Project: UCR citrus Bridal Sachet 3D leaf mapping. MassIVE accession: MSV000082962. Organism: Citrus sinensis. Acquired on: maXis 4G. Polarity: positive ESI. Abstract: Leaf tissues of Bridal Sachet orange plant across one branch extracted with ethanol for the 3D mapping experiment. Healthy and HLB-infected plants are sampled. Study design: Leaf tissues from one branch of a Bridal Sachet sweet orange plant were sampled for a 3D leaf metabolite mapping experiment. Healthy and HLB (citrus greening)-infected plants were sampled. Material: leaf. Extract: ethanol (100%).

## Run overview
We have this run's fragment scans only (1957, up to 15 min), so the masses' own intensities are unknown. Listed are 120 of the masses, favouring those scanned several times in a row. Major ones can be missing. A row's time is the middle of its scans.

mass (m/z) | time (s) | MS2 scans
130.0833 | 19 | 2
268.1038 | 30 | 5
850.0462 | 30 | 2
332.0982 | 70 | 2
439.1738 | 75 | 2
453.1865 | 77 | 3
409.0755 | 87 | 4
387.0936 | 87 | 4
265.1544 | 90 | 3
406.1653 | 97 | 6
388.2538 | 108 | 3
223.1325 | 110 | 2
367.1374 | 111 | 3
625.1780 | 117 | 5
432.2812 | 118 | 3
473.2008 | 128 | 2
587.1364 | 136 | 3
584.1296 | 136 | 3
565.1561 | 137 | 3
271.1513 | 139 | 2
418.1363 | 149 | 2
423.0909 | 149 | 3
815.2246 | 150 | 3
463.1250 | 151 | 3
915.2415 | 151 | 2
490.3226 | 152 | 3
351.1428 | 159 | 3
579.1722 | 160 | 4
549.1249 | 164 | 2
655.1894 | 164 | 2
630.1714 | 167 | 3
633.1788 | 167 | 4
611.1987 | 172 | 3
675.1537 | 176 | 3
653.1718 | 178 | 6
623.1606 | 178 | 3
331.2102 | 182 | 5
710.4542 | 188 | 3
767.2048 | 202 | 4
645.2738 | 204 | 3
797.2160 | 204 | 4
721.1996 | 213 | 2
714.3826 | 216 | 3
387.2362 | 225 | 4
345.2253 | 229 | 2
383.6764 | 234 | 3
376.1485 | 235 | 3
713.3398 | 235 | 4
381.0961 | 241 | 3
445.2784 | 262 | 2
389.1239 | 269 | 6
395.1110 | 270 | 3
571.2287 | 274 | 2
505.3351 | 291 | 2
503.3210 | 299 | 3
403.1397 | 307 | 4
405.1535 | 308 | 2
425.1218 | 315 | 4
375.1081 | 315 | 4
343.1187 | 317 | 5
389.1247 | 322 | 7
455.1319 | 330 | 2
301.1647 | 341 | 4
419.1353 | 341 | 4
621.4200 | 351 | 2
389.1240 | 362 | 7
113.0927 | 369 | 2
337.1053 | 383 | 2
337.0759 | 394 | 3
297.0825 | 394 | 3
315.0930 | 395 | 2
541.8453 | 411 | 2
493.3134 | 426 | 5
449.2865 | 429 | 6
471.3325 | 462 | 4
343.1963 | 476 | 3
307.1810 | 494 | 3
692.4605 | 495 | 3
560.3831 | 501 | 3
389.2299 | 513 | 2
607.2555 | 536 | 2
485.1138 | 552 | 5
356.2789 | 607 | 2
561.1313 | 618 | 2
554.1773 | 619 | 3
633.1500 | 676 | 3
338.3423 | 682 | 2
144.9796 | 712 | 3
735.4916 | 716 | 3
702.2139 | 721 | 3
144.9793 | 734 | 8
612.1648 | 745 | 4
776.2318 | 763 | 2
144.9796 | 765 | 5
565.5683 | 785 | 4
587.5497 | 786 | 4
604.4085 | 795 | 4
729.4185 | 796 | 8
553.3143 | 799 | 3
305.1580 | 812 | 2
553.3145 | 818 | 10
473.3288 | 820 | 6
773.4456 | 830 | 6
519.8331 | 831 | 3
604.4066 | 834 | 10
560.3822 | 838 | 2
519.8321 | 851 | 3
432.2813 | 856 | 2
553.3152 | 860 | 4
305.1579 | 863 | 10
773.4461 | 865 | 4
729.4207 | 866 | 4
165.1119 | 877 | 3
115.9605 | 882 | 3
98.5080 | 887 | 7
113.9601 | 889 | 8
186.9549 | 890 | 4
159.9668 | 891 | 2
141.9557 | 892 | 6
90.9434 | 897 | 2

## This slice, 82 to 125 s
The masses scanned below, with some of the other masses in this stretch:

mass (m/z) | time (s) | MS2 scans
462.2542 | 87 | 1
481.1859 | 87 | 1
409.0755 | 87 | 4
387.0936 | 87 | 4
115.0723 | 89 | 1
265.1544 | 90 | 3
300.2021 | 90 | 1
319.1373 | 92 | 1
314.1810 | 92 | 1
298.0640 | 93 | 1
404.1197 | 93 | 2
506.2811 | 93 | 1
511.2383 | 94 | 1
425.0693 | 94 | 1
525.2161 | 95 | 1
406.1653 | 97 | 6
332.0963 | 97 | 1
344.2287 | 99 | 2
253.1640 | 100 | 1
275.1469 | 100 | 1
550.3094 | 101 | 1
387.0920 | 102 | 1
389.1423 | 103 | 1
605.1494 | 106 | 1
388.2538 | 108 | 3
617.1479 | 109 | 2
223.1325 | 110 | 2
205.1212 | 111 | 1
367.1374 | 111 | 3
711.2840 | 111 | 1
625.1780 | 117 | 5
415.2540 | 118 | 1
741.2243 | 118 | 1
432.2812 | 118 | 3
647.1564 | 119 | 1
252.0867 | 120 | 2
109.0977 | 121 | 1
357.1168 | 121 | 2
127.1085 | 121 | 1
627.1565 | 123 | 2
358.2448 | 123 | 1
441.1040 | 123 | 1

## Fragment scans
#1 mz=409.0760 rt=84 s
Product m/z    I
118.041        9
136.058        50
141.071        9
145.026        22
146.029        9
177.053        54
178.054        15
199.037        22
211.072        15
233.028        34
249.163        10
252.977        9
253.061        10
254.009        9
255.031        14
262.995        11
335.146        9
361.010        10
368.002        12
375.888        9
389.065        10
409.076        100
The ion is C16H18NaO11+. A better scan would help confirm this.

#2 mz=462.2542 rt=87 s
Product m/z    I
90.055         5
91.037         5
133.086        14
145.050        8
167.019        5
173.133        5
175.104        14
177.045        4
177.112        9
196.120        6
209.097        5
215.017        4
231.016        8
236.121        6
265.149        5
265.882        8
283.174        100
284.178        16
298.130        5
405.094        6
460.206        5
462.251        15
Likely formula C18H36O12 ([M+NH4]+, ion C18H40NO12+). Confidence 0.92. Likely class: Organooxygen compounds. A better scan would help confirm this.
Chance of each structure for C18H36O12 [M+NH4]+:
  0.18 OCCOCCOCCOCCOCCOCCOC1OC(CO)C(O)C(O)C1O (in silico)
  0.82 not listed
Annotated peaks:
  462.251: precursor
  283.174: C12H27O7+
  215.017: C8H7O7+
  209.097: C15H13O+
  177.112: C8H17O4+
  173.133: C13H17+
  167.019: C4H7O7+
  145.050: C6H9O4+
  91.037: C3H7O3+

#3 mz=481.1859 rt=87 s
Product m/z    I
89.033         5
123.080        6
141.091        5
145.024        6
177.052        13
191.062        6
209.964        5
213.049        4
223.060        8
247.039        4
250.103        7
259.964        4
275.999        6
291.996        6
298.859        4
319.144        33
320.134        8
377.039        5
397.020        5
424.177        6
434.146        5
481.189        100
Tentative composition C18H34NaO13+. This ion alone may not settle the call.

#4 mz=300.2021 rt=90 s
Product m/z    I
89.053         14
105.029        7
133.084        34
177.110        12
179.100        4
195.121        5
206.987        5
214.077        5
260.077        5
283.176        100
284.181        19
Tentative composition C12H30NO7+. This ion alone may not settle the call. Confidence 0.79.
Annotated peaks:
  283.176: C12H27O7+
  195.121: C8H19O5+

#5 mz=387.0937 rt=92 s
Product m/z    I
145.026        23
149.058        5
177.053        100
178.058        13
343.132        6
Likely formula C16H18O11 ([M+H]+, ion C16H19O11+). A better scan would help confirm this. Confidence 0.92.
Chance of each structure for C16H18O11 [M+H]+:
  0.26 O-Feruloylgalactaric acid, COc1cc(C=CC(=O)OC(C(=O)O)C(O)C(O)C(O)C(=O)O)ccc1O
  0.74 not listed
Annotated peaks:
  177.053: C10H9O3+
  149.058: C9H9O2+

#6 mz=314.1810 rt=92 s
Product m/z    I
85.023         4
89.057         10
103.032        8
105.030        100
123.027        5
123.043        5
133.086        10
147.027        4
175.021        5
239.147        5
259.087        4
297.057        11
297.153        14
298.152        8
Tentative composition C12H28NO8+. The call may need more than this one scan. Much of the strong signal is not assigned to this ion.

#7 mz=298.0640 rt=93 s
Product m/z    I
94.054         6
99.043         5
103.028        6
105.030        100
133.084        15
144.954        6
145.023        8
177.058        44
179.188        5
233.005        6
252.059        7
Tentative composition C13H13O8+. What was isolated is the M+1 isotope of that ion.

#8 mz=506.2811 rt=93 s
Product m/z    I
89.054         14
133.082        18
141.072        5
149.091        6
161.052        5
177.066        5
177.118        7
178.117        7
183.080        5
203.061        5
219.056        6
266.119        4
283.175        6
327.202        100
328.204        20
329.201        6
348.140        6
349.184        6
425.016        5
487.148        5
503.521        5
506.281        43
Likely formula C20H40O13 ([M+NH4]+, ion C20H44NO13+). A better scan would help confirm this. Confidence 0.87.
Chance of each structure for C20H40O13 [M+NH4]+:
  0.16 OCCOCCOCCOCCOCCOCCOCCOC1OC(CO)C(O)C(O)C1O (in silico)
  0.84 not listed
Annotated peaks:
  506.281: precursor
  327.202: C14H31O8+
  283.175: C12H27O7+
  266.119: C17H16NO2+
  183.080: C13H11O+

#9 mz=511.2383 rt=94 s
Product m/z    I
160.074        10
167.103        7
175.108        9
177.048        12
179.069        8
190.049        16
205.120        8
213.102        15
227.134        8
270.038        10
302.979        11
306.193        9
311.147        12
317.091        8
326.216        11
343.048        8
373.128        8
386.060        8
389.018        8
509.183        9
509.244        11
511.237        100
Comes out with scan 8, and together they fit one molecule, C20H40O13, as [M+NH4]+ there and [M+Na]+ here. The ion is then C20H40NaO13+.

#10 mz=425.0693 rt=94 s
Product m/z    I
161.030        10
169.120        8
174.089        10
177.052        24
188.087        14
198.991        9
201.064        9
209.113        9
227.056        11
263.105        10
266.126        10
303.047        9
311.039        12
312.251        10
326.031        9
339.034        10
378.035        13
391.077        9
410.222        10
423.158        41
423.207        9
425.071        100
The ion is C16H18NaO12+. This ion alone may not settle the call.

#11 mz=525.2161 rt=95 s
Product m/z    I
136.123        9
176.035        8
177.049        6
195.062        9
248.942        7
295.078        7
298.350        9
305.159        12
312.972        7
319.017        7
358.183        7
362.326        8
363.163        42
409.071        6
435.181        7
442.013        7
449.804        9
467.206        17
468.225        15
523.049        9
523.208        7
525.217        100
Tentative composition C20H38NaO14+. This ion alone may not settle the call.

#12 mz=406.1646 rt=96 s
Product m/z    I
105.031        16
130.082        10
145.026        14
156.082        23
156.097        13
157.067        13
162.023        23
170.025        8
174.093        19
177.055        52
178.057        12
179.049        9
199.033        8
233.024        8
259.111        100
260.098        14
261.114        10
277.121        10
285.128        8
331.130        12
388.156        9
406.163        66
Tentative composition C24H24NO5+. A better scan would help confirm this. Confidence 0.82.
Annotated peaks:
  406.163: precursor
  388.156: C24H22NO4+
  331.130: C22H19O3+
  285.128: C21H17O+
  277.121: C19H17O2+
  259.111: C19H15O+
  179.049: C13H7O+
  177.055: C10H9O3+

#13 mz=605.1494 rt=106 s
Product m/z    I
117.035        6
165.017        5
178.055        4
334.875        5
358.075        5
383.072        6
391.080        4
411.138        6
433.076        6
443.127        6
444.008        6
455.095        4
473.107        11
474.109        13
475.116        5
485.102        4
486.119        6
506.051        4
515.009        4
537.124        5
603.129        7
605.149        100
Tentative composition C26H30NaO15+. A better scan would help confirm this. Confidence 0.75.
Annotated peaks:
  605.149: precursor
  475.116: C21H24NaO11+
  443.127: C21H24NaO9+

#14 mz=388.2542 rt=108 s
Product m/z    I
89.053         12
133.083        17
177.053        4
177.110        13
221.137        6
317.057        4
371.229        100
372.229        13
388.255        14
[M+NH4]+ of C16H34O9, probably Octaethylene glycol, OCCOCCOCCOCCOCCOCCOCCOCCO. A better scan would help confirm this. Confidence 0.85.
Chance of each structure for C16H34O9 [M+NH4]+:
  0.85 Octaethylene glycol, OCCOCCOCCOCCOCCOCCOCCOCCO
  0.15 not listed
Annotated peaks:
  388.255: precursor
  371.229: C16H35O9+
  177.110: C8H17O4+ from *CCOCCOCCOCCO
  177.053: C10H9O3+

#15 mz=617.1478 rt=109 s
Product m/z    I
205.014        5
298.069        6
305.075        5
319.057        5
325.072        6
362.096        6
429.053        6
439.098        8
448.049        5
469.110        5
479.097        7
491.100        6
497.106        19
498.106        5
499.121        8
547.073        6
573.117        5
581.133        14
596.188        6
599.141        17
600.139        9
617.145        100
Tentatively Vicenin 2, O=c1cc(-c2ccc(O)cc2)oc2c(C3OC(CO)C(O)C(O)C3O)c(O)c(C3OC(CO)C(O)C(O)C3O)c(O)c12 or a related isomer (C27H30O15, [M+Na]+). Confidence 0.56.
Chance of each structure for C27H30O15 [M+Na]+:
  0.35 Vicenin 2, O=c1cc(-c2ccc(O)cc2)oc2c(C3OC(CO)C(O)C(O)C3O)c(O)c(C3OC(CO)C(O)C(O)C3O)c(O)c12
  0.05 O=c1c(-c2ccc(O)cc2)coc2c(C3OC(CO)C(O)C(O)C3O)c(O)c(C3OC(CO)C(O)C(O)C3O)c(O)c12
  0.60 not listed
Annotated peaks:
  617.145: precursor
  305.075: C17H14NaO4+

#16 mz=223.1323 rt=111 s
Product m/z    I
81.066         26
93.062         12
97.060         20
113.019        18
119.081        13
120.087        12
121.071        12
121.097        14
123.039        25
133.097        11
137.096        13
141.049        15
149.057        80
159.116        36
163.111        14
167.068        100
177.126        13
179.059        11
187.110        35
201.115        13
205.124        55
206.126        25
The ion is C13H19O3+. Much of the strong signal is not assigned to this ion.

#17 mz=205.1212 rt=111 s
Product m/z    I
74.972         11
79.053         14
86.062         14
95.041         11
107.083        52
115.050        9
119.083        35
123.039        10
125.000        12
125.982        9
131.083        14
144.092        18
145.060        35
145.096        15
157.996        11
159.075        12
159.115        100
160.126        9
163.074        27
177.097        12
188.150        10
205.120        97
Tentative composition C13H17O2+.

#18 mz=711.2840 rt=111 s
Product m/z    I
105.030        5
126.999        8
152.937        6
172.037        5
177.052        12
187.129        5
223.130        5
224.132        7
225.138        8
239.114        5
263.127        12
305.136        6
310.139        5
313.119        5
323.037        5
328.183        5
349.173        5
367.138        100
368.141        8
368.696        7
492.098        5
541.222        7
The ion is C32H48NaO16+. A better scan would help confirm this. Confidence 0.96.
Annotated peaks:
  239.114: C9H19O7+
  223.130: C11H20NaO3+
  126.999: C3H4NaO4+
  105.030: C5H6NaO+

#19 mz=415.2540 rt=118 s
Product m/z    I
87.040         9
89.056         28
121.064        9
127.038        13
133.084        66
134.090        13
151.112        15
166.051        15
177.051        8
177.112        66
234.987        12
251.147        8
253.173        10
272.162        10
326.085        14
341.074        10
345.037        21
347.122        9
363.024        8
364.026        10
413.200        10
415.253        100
[M+H]+ of C18H38O10, probably Nonaethylene glycol, OCCOCCOCCOCCOCCOCCOCCOCCOCCO.

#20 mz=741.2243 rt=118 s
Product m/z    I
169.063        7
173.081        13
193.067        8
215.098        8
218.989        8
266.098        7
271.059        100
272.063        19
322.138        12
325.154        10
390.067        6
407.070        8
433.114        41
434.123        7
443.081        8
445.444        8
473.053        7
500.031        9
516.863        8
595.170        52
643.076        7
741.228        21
[M+H]+ of C33H40O19; probably Apigenin 7-O-(2G-rhamnosyl)gentiobioside, CC1OC(OC2C(Oc3cc(O)c4c(=O)cc(-c5ccc(O)cc5)oc4c3)OC(COC3OC(CO)C(O)C(O)C3O)C(O)C2O)C(O)C(O)C1O or a near isomer. Confidence 0.82.
Annotated peaks:
  741.228: precursor
  473.053: C18H17O15+
  443.081: C18H19O13+
  325.154: C24H21O+
  271.059: C15H11O5+
  173.081: C8H13O4+
  169.063: C12H9O+

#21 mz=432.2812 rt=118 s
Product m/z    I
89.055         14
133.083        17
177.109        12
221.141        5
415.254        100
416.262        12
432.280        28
Elutes with scan 19, and together they fit one molecule, C18H38O10, as [M+H]+ there and [M+NH4]+ here. [M+NH4]+ of C18H38O10, probably Nonaethylene glycol, OCCOCCOCCOCCOCCOCCOCCOCCOCCO. A better scan would help confirm this. Confidence 0.81.
Chance of each structure for C18H38O10 [M+NH4]+:
  0.81 Nonaethylene glycol, OCCOCCOCCOCCOCCOCCOCCOCCOCCO
  0.19 not listed
Annotated peaks:
  432.280: precursor
  415.254: C18H39O10+

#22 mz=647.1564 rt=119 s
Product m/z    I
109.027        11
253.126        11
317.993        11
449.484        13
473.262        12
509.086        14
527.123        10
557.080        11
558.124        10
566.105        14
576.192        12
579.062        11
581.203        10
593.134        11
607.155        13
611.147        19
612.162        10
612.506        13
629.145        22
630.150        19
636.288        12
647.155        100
Tentative composition C28H32NaO16+.

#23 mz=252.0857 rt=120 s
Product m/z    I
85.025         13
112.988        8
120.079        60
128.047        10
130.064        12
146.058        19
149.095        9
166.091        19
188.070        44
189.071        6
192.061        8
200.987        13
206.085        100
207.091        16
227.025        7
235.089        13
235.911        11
The ion is C12H14NO5+. A better scan would help confirm this.

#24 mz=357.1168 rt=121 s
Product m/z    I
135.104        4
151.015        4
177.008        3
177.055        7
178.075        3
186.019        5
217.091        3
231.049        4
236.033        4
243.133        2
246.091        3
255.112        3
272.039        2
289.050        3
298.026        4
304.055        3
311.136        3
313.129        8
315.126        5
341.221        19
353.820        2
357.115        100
The ion is C14H22NaO9+. This ion alone may not settle the call.

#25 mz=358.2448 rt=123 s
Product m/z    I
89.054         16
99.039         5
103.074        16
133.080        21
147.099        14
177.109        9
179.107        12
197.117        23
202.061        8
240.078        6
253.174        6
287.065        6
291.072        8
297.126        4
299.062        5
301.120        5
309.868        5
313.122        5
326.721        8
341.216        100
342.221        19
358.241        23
Likely formula C15H32O8 ([M+NH4]+, ion C15H36NO8+). A better scan would help confirm this. Confidence 0.92.
Chance of each structure for C15H32O8 [M+NH4]+:
  0.40 COCCOCCOCCOCCOCCOCCOCCO
  0.22 OCCCOCCOCCOCCOCCOCCOCCO
  0.03 CC(O)COCCOCCOCCOCCOCCOCCO
  0.35 not listed
Annotated peaks:
  358.241: precursor
  341.216: C15H33O8+
  179.107: C11H15O2+
  103.074: C5H11O2+

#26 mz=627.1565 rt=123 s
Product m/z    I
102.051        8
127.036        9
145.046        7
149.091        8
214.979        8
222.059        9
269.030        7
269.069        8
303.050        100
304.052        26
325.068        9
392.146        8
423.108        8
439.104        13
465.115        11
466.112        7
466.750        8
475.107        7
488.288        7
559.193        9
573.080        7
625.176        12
[M+H]+ of C27H30O17; probably Quercetin-3,4'-O-di-beta-glucoside, O=c1c(OC2OC(CO)C(O)C(O)C2O)c(-c2ccc(OC3OC(CO)C(O)C(O)C3O)c(O)c2)oc2cc(O)cc(O)c12 or a near isomer. Confidence 0.75.
Annotated peaks:
  475.107: C19H23O14+
  465.115: C25H21O9+
  439.104: C16H23O14+
  423.108: C16H23O13+
  325.068: C18H13O6+
  303.050: C15H11O7+
  269.030: C11H9O8+

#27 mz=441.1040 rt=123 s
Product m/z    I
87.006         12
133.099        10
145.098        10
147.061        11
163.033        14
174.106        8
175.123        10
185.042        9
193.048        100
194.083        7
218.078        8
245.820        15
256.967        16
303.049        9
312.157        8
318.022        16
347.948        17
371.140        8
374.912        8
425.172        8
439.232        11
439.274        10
Tentative composition C19H21O12+. A better scan would help confirm this. Confidence 0.82.
Annotated peaks:
  303.049: C15H11O7+
  193.048: C10H9O4+
  87.006: C3H3O3+

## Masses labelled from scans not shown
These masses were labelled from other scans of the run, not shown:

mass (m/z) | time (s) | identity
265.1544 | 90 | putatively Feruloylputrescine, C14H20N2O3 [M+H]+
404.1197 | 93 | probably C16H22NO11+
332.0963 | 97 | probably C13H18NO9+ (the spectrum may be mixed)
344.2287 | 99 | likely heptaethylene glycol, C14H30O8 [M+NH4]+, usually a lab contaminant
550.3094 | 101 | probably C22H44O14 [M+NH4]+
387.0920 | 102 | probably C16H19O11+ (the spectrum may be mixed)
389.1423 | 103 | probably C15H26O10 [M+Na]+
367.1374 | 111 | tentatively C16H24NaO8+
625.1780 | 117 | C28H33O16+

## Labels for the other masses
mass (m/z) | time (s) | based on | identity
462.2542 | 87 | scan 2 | probably C18H36O12 [M+NH4]+
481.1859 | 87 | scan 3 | tentatively C18H34NaO13+
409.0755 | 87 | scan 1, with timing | probably [M+Na]+ of the molecule that gives 387.0936 (C16H18O11)
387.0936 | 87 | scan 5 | probably C16H18O11 [M+H]+
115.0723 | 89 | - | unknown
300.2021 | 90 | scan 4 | tentatively C12H30NO7+
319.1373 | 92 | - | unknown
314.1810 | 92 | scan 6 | tentatively C12H28NO8+ (the spectrum may be mixed)
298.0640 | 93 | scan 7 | perhaps an isotope peak of C13H13O8+
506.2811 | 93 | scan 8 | probably C20H40O13 [M+NH4]+
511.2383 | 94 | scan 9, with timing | probably [M+Na]+ of the molecule that gives 506.2811 (C20H40O13)
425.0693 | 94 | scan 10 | probably C16H18NaO12+
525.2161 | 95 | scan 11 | tentatively C20H38NaO14+
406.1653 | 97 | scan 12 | tentatively C24H24NO5+
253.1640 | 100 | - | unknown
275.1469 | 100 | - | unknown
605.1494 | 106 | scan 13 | tentatively C26H30NaO15+
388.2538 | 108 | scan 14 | likely Octaethylene glycol, C16H34O9 [M+NH4]+, usually a lab contaminant
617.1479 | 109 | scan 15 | tentatively Vicenin 2 or an isomer, C27H30O15 [M+Na]+
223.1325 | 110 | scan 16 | probably C13H19O3+ (the spectrum may be mixed)
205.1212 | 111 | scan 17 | tentatively C13H17O2+
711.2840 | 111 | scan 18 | probably C32H48NaO16+
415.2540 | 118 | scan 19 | likely Nonaethylene glycol, C18H38O10 [M+H]+, usually a lab contaminant
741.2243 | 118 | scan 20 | likely Apigenin 7-O-(2G-rhamnosyl)gentiobioside or an isomer, C33H40O19 [M+H]+
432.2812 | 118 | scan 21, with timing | probably [M+NH4]+ of the molecule that gives 415.2540 (likely Nonaethylene glycol), usually a lab contaminant
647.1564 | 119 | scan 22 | tentatively C28H32NaO16+
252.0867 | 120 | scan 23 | probably C12H14NO5+
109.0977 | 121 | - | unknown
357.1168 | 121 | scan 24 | probably C14H22NaO9+
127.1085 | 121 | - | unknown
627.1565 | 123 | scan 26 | likely Quercetin-3,4'-O-di-beta-glucoside or an isomer, C27H30O17 [M+H]+
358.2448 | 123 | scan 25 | probably C15H32O8 [M+NH4]+, in a PEG-type series, so probably a contaminant
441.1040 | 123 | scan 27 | tentatively C19H21O12+

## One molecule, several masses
- At 87 s, 2 masses probably come from one molecule, C16H18O11: 387.0936 [M+H]+ and 409.0755 [M+Na]+.
- At 93 s, 2 masses probably come from one molecule, C20H40O13: 506.2811 [M+NH4]+ and 511.2383 [M+Na]+.
- At 118 s, 2 masses probably come from one molecule, likely Nonaethylene glycol (C18H38O10), usually a lab contaminant: 415.2540 [M+H]+ and 432.2812 [M+NH4]+.